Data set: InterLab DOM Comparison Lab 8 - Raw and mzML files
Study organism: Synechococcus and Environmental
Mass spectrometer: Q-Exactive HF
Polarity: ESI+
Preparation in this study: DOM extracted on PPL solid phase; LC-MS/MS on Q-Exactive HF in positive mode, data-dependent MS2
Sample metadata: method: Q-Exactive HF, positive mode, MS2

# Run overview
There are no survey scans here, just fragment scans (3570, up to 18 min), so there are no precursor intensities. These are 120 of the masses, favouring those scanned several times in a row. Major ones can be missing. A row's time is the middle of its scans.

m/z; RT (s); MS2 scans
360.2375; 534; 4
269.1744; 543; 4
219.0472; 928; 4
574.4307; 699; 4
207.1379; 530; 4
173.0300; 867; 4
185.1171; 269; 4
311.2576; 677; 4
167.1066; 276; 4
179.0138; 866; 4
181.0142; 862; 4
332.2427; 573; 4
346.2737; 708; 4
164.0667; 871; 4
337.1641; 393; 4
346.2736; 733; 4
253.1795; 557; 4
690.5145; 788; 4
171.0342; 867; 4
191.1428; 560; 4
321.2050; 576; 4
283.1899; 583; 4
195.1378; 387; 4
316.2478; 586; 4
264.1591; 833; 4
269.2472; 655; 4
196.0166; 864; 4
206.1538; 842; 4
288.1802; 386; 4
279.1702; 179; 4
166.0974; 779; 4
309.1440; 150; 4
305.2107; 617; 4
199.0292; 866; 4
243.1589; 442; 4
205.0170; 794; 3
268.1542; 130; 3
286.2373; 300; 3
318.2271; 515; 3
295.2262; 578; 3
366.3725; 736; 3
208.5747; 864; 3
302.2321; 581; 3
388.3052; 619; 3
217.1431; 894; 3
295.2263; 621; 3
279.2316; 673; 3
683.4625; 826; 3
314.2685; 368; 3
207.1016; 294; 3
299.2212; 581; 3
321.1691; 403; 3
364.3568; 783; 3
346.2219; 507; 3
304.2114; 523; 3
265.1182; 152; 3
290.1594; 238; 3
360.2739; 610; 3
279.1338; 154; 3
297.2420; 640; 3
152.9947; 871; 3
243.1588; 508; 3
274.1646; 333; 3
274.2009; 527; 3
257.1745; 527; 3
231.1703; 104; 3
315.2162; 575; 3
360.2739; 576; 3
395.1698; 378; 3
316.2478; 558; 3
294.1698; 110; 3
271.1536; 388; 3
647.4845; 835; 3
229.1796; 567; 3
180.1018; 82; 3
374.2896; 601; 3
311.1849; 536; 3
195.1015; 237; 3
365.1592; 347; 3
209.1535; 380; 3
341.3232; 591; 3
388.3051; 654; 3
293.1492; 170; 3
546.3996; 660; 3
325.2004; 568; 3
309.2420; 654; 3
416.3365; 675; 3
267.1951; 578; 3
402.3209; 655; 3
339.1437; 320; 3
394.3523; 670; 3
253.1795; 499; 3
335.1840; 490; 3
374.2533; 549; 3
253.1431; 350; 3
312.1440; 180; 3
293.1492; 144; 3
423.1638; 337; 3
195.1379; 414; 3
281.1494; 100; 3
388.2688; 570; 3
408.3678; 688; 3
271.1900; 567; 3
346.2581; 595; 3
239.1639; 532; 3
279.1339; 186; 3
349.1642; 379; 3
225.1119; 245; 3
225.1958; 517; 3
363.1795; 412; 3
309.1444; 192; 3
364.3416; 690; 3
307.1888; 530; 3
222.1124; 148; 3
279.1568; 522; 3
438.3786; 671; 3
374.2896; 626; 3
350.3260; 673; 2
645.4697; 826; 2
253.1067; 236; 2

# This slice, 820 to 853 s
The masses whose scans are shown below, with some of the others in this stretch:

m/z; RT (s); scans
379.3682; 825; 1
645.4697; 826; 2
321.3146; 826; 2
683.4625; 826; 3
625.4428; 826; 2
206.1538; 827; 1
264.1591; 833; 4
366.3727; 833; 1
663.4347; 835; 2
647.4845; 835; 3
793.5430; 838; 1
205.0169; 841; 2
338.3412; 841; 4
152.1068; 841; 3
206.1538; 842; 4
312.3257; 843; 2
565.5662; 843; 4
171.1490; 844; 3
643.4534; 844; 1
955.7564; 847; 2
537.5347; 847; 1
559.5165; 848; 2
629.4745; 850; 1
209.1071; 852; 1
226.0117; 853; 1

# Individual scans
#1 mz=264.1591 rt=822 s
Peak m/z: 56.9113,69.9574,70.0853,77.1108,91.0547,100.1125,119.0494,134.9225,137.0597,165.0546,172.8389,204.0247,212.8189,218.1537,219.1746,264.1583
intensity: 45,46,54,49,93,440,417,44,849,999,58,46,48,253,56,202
C15H22NO3+; most likely C15H21NO3 as [M+H]+. No structure assigned.
Structure candidates for C15H21NO3 [M+H]+, most likely first: 2-(cyclohexylamino)-2-(4-hydroxyphenyl)propanoic acid, CC(NC1CCCCC1)(C(=O)O)c1ccc(O)cc1: 0.21 | something else: 0.79
Peaks: 91.0547 = C7H7+ | 100.1125 = C6H14N+ | 119.0494 = C8H7O+ | 137.0597 = C8H9O2+ | 165.0546 = C9H9O3+ (loss of C6H13N) | 218.1537 = C14H20NO+ (loss of CH2O2) | 264.1583 = precursor

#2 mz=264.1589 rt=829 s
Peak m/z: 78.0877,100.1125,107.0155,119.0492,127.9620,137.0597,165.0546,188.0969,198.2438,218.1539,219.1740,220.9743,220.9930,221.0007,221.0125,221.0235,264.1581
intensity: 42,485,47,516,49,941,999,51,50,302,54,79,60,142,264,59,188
C15H22NO3+; most likely C15H21NO3 as [M+H]+. No structure assigned. Likely class: Carboxylic acids and derivatives.
Structure candidates for C15H21NO3 [M+H]+, most likely first: 2-(cyclohexylamino)-2-(4-hydroxyphenyl)propanoic acid, CC(NC1CCCCC1)(C(=O)O)c1ccc(O)cc1: 0.21 | something else: 0.79
Peaks: 100.1125 = C6H14N+ | 119.0492 = C8H7O+ | 137.0597 = C8H9O2+ | 165.0546 = C9H9O3+ (loss of C6H13N) | 218.1539 = C14H20NO+ (loss of CH2O2) | 264.1581 = precursor

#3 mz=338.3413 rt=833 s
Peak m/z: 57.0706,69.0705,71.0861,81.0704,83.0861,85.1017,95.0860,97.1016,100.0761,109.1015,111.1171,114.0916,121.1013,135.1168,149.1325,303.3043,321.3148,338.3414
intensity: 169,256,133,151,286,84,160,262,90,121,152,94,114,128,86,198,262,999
C22H44NO+; most likely C22H43NO as [M+H]+. No structure assigned. Likely class: Fatty Acyls.
Peaks: 57.0706 = C4H9+ | 69.0705 = C5H9+ | 71.0861 = C5H11+ | 81.0704 = C6H9+ | 83.0861 = C6H11+ | 85.1017 = C6H13+ | 95.0860 = C7H11+ | 97.1016 = C7H13+ | 100.0761 = C5H10NO+ | 109.1015 = C8H13+ | 111.1171 = C8H15+ | 114.0916 = C6H12NO+ | 121.1013 = C9H13+ | 135.1168 = C10H15+ | 149.1325 = C11H17+ | 303.3043 = C22H39+ (loss of H2O + NH3) | 321.3148 = C22H41O+ (loss of NH3) | 338.3414 = precursor

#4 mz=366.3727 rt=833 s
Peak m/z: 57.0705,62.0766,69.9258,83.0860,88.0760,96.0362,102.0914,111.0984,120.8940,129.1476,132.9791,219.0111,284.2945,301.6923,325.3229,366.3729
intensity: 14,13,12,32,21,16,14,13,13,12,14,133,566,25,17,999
C24H48NO+; most likely C24H47NO as [M+H]+. No structure assigned.
Structure candidates for C24H47NO [M+H]+, most likely first: N-cyclohexyloctadecanamide, CCCCCCCCCCCCCCCCCC(=O)NC1CCCCC1: 0.12 | something else: 0.88
Peaks: 83.0860 = C6H11+ | 284.2945 = C18H38NO+ (loss of C6H10) | 366.3729 = precursor

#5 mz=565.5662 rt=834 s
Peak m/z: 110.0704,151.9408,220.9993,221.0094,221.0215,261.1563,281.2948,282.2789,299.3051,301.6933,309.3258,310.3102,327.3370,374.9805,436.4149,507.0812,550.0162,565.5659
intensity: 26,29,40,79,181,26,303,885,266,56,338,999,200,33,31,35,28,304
[M+H]+ of C36H72N2O2; probably N-[2-(hexadecanoylamino)ethyl]octadecanamide, CCCCCCCCCCCCCCCCCC(=O)NCCNC(=O)CCCCCCCCCCCCCCC or a near isomer.
Peaks: 281.2948 = C18H37N2+ | 282.2789 = C18H36NO+ | 310.3102 = C20H40NO+ | 327.3370 = C20H43N2O+ | 565.5659 = precursor

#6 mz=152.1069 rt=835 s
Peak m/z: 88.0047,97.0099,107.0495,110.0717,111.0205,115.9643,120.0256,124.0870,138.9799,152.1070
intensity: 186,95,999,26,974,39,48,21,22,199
Ion formula probably C9H14NO+.

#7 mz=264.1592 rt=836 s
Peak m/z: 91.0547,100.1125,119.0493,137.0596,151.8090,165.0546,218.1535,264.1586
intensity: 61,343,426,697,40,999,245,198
C15H22NO3+; most likely C15H21NO3 as [M+H]+. No structure assigned.
Structure candidates for C15H21NO3 [M+H]+, most likely first: 2-(cyclohexylamino)-2-(4-hydroxyphenyl)propanoic acid, CC(NC1CCCCC1)(C(=O)O)c1ccc(O)cc1: 0.21 | something else: 0.79
Peaks: 91.0547 = C7H7+ | 100.1125 = C6H14N+ | 119.0493 = C8H7O+ | 137.0596 = C8H9O2+ | 165.0546 = C9H9O3+ (loss of C6H13N) | 218.1535 = C14H20NO+ (loss of CH2O2) | 264.1586 = precursor

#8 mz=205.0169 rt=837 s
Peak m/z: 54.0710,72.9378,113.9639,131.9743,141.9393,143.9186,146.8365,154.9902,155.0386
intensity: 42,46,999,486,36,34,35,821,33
Likely iron adduct ion: FeC7H9N4+.

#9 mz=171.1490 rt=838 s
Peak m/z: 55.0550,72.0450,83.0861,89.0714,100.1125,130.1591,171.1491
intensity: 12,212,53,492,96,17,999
C9H19N2O+; most likely C9H18N2O as [M+H]+. No structure assigned.
Structure candidates for C9H18N2O [M+H]+, most likely first: 3-Cyclohexyl-1,1-dimethylurea, CN(C)C(=O)NC1CCCCC1: 0.28 | something else: 0.72
Peaks: 72.0450 = C3H6NO+ (loss of C6H13N) | 83.0861 = C6H11+ (loss of C3H8N2O) | 89.0714 = C3H9N2O+ (loss of C6H10) | 100.1125 = C6H14N+ (loss of C3H5NO) | 171.1491 = precursor

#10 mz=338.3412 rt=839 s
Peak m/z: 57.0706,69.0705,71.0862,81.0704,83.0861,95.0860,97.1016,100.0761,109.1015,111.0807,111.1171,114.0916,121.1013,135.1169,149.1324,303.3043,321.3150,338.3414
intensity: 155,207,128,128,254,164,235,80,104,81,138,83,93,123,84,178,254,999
C22H44NO+; most likely C22H43NO as [M+H]+. No structure assigned. Likely class: Fatty Acyls.
Peaks: 57.0706 = C4H9+ | 69.0705 = C5H9+ | 71.0862 = C5H11+ | 81.0704 = C6H9+ | 83.0861 = C6H11+ | 95.0860 = C7H11+ | 97.1016 = C7H13+ | 100.0761 = C5H10NO+ | 109.1015 = C8H13+ | 111.0807 = C7H11O+ | 111.1171 = C8H15+ | 114.0916 = C6H12NO+ | 121.1013 = C9H13+ | 135.1169 = C10H15+ | 149.1324 = C11H17+ | 303.3043 = C22H39+ (loss of H2O + NH3) | 321.3150 = C22H41O+ (loss of NH3) | 338.3414 = precursor

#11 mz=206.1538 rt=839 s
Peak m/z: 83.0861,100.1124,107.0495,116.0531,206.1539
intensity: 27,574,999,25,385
Ion formula C13H20NO+; adduct and structure open. Likely class: Phenols.
Peaks: 100.1124 = C6H14N+ | 107.0495 = C7H7O+ (loss of C6H13N) | 206.1539 = precursor

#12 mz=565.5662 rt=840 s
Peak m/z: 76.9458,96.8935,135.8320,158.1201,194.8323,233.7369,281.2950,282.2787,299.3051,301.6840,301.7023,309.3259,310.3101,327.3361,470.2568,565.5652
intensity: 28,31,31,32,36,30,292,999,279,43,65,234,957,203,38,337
[M+H]+ of C36H72N2O2; probably N-[2-(hexadecanoylamino)ethyl]octadecanamide, CCCCCCCCCCCCCCCCCC(=O)NCCNC(=O)CCCCCCCCCCCCCCC or a near isomer. Likely class: Fatty Acyls.
Peaks: 281.2950 = C18H37N2+ | 282.2787 = C18H36NO+ | 299.3051 = C18H39N2O+ | 309.3259 = C20H41N2+ | 310.3101 = C20H40NO+ | 565.5652 = precursor

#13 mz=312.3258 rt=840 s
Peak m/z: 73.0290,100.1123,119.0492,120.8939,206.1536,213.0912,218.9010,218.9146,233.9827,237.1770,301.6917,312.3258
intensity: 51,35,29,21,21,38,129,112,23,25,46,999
Ion formula probably C20H42NO+. This scan alone may not settle the call.

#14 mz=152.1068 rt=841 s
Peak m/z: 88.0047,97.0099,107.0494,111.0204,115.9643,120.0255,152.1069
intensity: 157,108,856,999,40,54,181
Ion formula probably C9H14NO+. Some main peaks are unassigned, so the spectrum may be mixed.

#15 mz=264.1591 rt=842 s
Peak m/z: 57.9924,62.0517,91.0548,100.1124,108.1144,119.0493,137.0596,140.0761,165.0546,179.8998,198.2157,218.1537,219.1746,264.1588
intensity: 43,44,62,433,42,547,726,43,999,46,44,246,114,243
C15H22NO3+; most likely C15H21NO3 as [M+H]+. No structure assigned. Likely class: Carboxylic acids and derivatives.
Structure candidates for C15H21NO3 [M+H]+, most likely first: 2-(cyclohexylamino)-2-(4-hydroxyphenyl)propanoic acid, CC(NC1CCCCC1)(C(=O)O)c1ccc(O)cc1: 0.21 | something else: 0.79
Peaks: 57.9924 = CNO2+ | 91.0548 = C7H7+ | 100.1124 = C6H14N+ | 119.0493 = C8H7O+ | 137.0596 = C8H9O2+ | 165.0546 = C9H9O3+ (loss of C6H13N) | 218.1537 = C14H20NO+ (loss of CH2O2) | 264.1588 = precursor

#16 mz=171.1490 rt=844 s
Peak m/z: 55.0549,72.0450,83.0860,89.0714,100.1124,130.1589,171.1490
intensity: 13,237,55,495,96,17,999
C9H19N2O+; most likely C9H18N2O as [M+H]+. No structure assigned.
Structure candidates for C9H18N2O [M+H]+, most likely first: 3-Cyclohexyl-1,1-dimethylurea, CN(C)C(=O)NC1CCCCC1: 0.28 | something else: 0.72
Peaks: 72.0450 = C3H6NO+ (loss of C6H13N) | 83.0860 = C6H11+ (loss of C3H8N2O) | 89.0714 = C3H9N2O+ (loss of C6H10) | 100.1124 = C6H14N+ (loss of C3H5NO) | 171.1490 = precursor

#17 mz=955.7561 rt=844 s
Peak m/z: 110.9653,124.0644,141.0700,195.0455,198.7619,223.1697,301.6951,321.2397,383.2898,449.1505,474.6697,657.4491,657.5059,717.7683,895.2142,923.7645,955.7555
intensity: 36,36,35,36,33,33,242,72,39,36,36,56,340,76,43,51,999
Ion formula probably C57H104NaO9+.

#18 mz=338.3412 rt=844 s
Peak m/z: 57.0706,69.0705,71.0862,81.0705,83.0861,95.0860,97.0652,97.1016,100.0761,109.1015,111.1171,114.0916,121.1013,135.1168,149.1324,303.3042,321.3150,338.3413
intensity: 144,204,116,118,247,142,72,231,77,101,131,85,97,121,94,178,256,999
C22H44NO+; most likely C22H43NO as [M+H]+. No structure assigned. Likely class: Fatty Acyls.
Peaks: 57.0706 = C4H9+ | 69.0705 = C5H9+ | 71.0862 = C5H11+ | 81.0705 = C6H9+ | 83.0861 = C6H11+ | 95.0860 = C7H11+ | 97.0652 = C6H9O+ | 97.1016 = C7H13+ | 100.0761 = C5H10NO+ | 109.1015 = C8H13+ | 111.1171 = C8H15+ | 114.0916 = C6H12NO+ | 121.1013 = C9H13+ | 135.1168 = C10H15+ | 149.1324 = C11H17+ | 303.3042 = C22H39+ (loss of H2O + NH3) | 321.3150 = C22H41O+ (loss of NH3) | 338.3413 = precursor

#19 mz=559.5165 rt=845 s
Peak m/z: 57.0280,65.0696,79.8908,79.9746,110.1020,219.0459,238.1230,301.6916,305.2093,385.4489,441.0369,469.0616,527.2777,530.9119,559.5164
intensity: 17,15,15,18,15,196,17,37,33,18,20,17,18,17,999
Ion formula C34H68N2NaO2+; adduct and structure open. Another ion of the same compound would help confirm this.

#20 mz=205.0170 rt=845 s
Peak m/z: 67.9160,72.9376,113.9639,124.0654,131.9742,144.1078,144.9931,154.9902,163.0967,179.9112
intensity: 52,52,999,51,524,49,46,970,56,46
Likely iron adduct ion: FeC7H9N4+.

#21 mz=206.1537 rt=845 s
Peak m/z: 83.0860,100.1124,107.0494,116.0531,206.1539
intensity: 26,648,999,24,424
C13H20NO+; most likely C13H19NO as [M+H]+. No structure assigned. Likely class: Phenols.
Structure candidates for C13H19NO [M+H]+, most likely first: 2-[(cyclohexylamino)methyl]phenol, Oc1ccccc1CNC1CCCCC1: 0.46 | something else: 0.54
Peaks: 100.1124 = C6H14N+ | 107.0494 = C7H7O+ (loss of C6H13N) | 206.1539 = precursor

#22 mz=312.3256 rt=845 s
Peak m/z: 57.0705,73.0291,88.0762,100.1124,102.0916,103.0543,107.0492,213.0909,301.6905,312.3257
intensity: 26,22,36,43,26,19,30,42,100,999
C20H42NO+; most likely C20H41NO as [M+H]+. No structure assigned.

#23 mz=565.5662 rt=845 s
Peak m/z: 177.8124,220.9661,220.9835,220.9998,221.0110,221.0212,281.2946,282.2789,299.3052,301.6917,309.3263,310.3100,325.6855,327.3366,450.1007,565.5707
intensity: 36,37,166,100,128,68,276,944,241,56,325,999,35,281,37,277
[M+H]+ of C36H72N2O2; probably N-[2-(hexadecanoylamino)ethyl]octadecanamide, CCCCCCCCCCCCCCCCCC(=O)NCCNC(=O)CCCCCCCCCCCCCCC or a near isomer.
Peaks: 281.2946 = C18H37N2+ | 282.2789 = C18H36NO+ | 299.3052 = C18H39N2O+ | 309.3263 = C20H41N2+ | 310.3100 = C20H40NO+ | 327.3366 = C20H43N2O+ | 565.5707 = precursor

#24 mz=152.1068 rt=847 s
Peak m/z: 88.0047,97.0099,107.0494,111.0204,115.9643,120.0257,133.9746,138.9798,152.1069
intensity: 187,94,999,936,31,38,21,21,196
Ion formula probably C9H14NO+.

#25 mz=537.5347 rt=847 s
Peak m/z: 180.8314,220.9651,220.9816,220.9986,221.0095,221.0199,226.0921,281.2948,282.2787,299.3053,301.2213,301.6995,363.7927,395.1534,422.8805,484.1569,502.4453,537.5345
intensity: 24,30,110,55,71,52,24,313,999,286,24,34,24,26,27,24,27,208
Tentatively N-[2-(hexadecanoylamino)ethyl]hexadecanamide, CCCCCCCCCCCCCCCC(=O)NCCNC(=O)CCCCCCCCCCCCCCC or a related isomer (C34H68N2O2, [M+H]+). This scan alone may not settle the call.
Peaks: 281.2948 = C18H37N2+ | 282.2787 = C18H36NO+ | 299.3053 = C18H39N2O+ | 537.5345 = precursor

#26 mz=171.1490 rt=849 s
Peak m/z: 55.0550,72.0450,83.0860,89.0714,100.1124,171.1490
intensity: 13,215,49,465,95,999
C9H19N2O+; most likely C9H18N2O as [M+H]+. No structure assigned.
Peaks: 72.0450 = C3H6NO+ (loss of C6H13N) | 83.0860 = C6H11+ (loss of C3H8N2O) | 89.0714 = C3H9N2O+ (loss of C6H10) | 100.1124 = C6H14N+ (loss of C3H5NO) | 171.1490 = precursor

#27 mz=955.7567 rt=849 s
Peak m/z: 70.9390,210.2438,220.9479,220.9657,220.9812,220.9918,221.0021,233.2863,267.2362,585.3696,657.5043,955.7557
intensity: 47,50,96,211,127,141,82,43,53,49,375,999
Ion formula probably C57H104NaO9+.

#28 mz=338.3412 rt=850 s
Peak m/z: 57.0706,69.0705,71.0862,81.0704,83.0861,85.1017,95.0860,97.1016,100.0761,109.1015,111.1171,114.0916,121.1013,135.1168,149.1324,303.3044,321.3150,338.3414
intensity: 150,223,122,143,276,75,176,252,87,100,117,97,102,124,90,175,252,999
C22H44NO+; most likely C22H43NO as [M+H]+. No structure assigned.
Peaks: 57.0706 = C4H9+ | 69.0705 = C5H9+ | 71.0862 = C5H11+ | 81.0704 = C6H9+ | 83.0861 = C6H11+ | 85.1017 = C6H13+ | 95.0860 = C7H11+ | 97.1016 = C7H13+ | 100.0761 = C5H10NO+ | 109.1015 = C8H13+ | 111.1171 = C8H15+ | 114.0916 = C6H12NO+ | 121.1013 = C9H13+ | 135.1168 = C10H15+ | 149.1324 = C11H17+ | 303.3044 = C22H39+ (loss of H2O + NH3) | 321.3150 = C22H41O+ (loss of NH3) | 338.3414 = precursor

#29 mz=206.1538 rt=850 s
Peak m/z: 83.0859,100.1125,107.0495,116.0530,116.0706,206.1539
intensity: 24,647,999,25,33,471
C13H20NO+; most likely C13H19NO as [M+H]+. No structure assigned. Likely class: Phenols.
Structure candidates for C13H19NO [M+H]+, most likely first: 2-[(cyclohexylamino)methyl]phenol, Oc1ccccc1CNC1CCCCC1: 0.46 | something else: 0.54
Peaks: 100.1125 = C6H14N+ | 107.0495 = C7H7O+ (loss of C6H13N) | 206.1539 = precursor

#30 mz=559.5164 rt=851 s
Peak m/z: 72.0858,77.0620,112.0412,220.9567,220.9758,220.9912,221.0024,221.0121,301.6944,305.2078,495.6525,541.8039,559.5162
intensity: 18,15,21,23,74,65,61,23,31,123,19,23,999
Ion formula C34H68N2NaO2+; adduct and structure open. Another ion of the same compound would help confirm this.

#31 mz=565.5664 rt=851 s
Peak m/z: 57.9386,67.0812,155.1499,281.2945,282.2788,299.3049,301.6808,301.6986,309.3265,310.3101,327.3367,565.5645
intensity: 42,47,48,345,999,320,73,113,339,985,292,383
[M+H]+ of C36H72N2O2; probably N-[2-(hexadecanoylamino)ethyl]octadecanamide, CCCCCCCCCCCCCCCCCC(=O)NCCNC(=O)CCCCCCCCCCCCCCC or a near isomer. Likely class: Fatty Acyls.
Peaks: 282.2788 = C18H36NO+ | 309.3265 = C20H41N2+ | 310.3101 = C20H40NO+ | 327.3367 = C20H43N2O+ | 565.5645 = precursor

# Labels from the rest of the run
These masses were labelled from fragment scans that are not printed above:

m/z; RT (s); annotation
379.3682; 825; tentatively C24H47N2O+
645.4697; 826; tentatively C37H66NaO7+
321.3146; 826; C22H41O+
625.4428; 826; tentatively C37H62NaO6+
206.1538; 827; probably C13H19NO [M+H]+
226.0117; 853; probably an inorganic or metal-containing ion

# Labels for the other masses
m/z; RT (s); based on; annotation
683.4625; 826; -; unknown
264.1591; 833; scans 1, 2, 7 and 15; probably C15H21NO3 [M+H]+
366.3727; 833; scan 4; probably C24H47NO [M+H]+
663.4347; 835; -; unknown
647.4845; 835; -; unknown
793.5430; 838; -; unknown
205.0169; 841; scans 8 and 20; probably an iron adduct ion
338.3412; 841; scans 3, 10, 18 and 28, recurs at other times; probably C22H43NO [M+H]+ (perhaps background, or a peak's tail)
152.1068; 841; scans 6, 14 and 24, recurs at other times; tentatively C9H14NO+ (perhaps background, or a peak's tail)
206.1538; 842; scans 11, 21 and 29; probably C13H19NO [M+H]+
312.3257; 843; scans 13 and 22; probably C20H41NO [M+H]+
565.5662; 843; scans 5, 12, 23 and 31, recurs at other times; likely N-[2-(hexadecanoylamino)ethyl]octadecanamide or an isomer, C36H72N2O2 [M+H]+, usually a lab contaminant (perhaps background, or a peak's tail)
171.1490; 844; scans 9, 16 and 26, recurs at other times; probably C9H18N2O [M+H]+ (perhaps background, or a peak's tail)
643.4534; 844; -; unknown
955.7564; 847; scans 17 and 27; tentatively C57H104NaO9+
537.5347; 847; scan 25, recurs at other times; tentatively N-[2-(hexadecanoylamino)ethyl]hexadecanamide or an isomer, C34H68N2O2 [M+H]+, usually a lab contaminant (perhaps background, or a peak's tail)
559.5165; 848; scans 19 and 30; probably C34H68N2NaO2+
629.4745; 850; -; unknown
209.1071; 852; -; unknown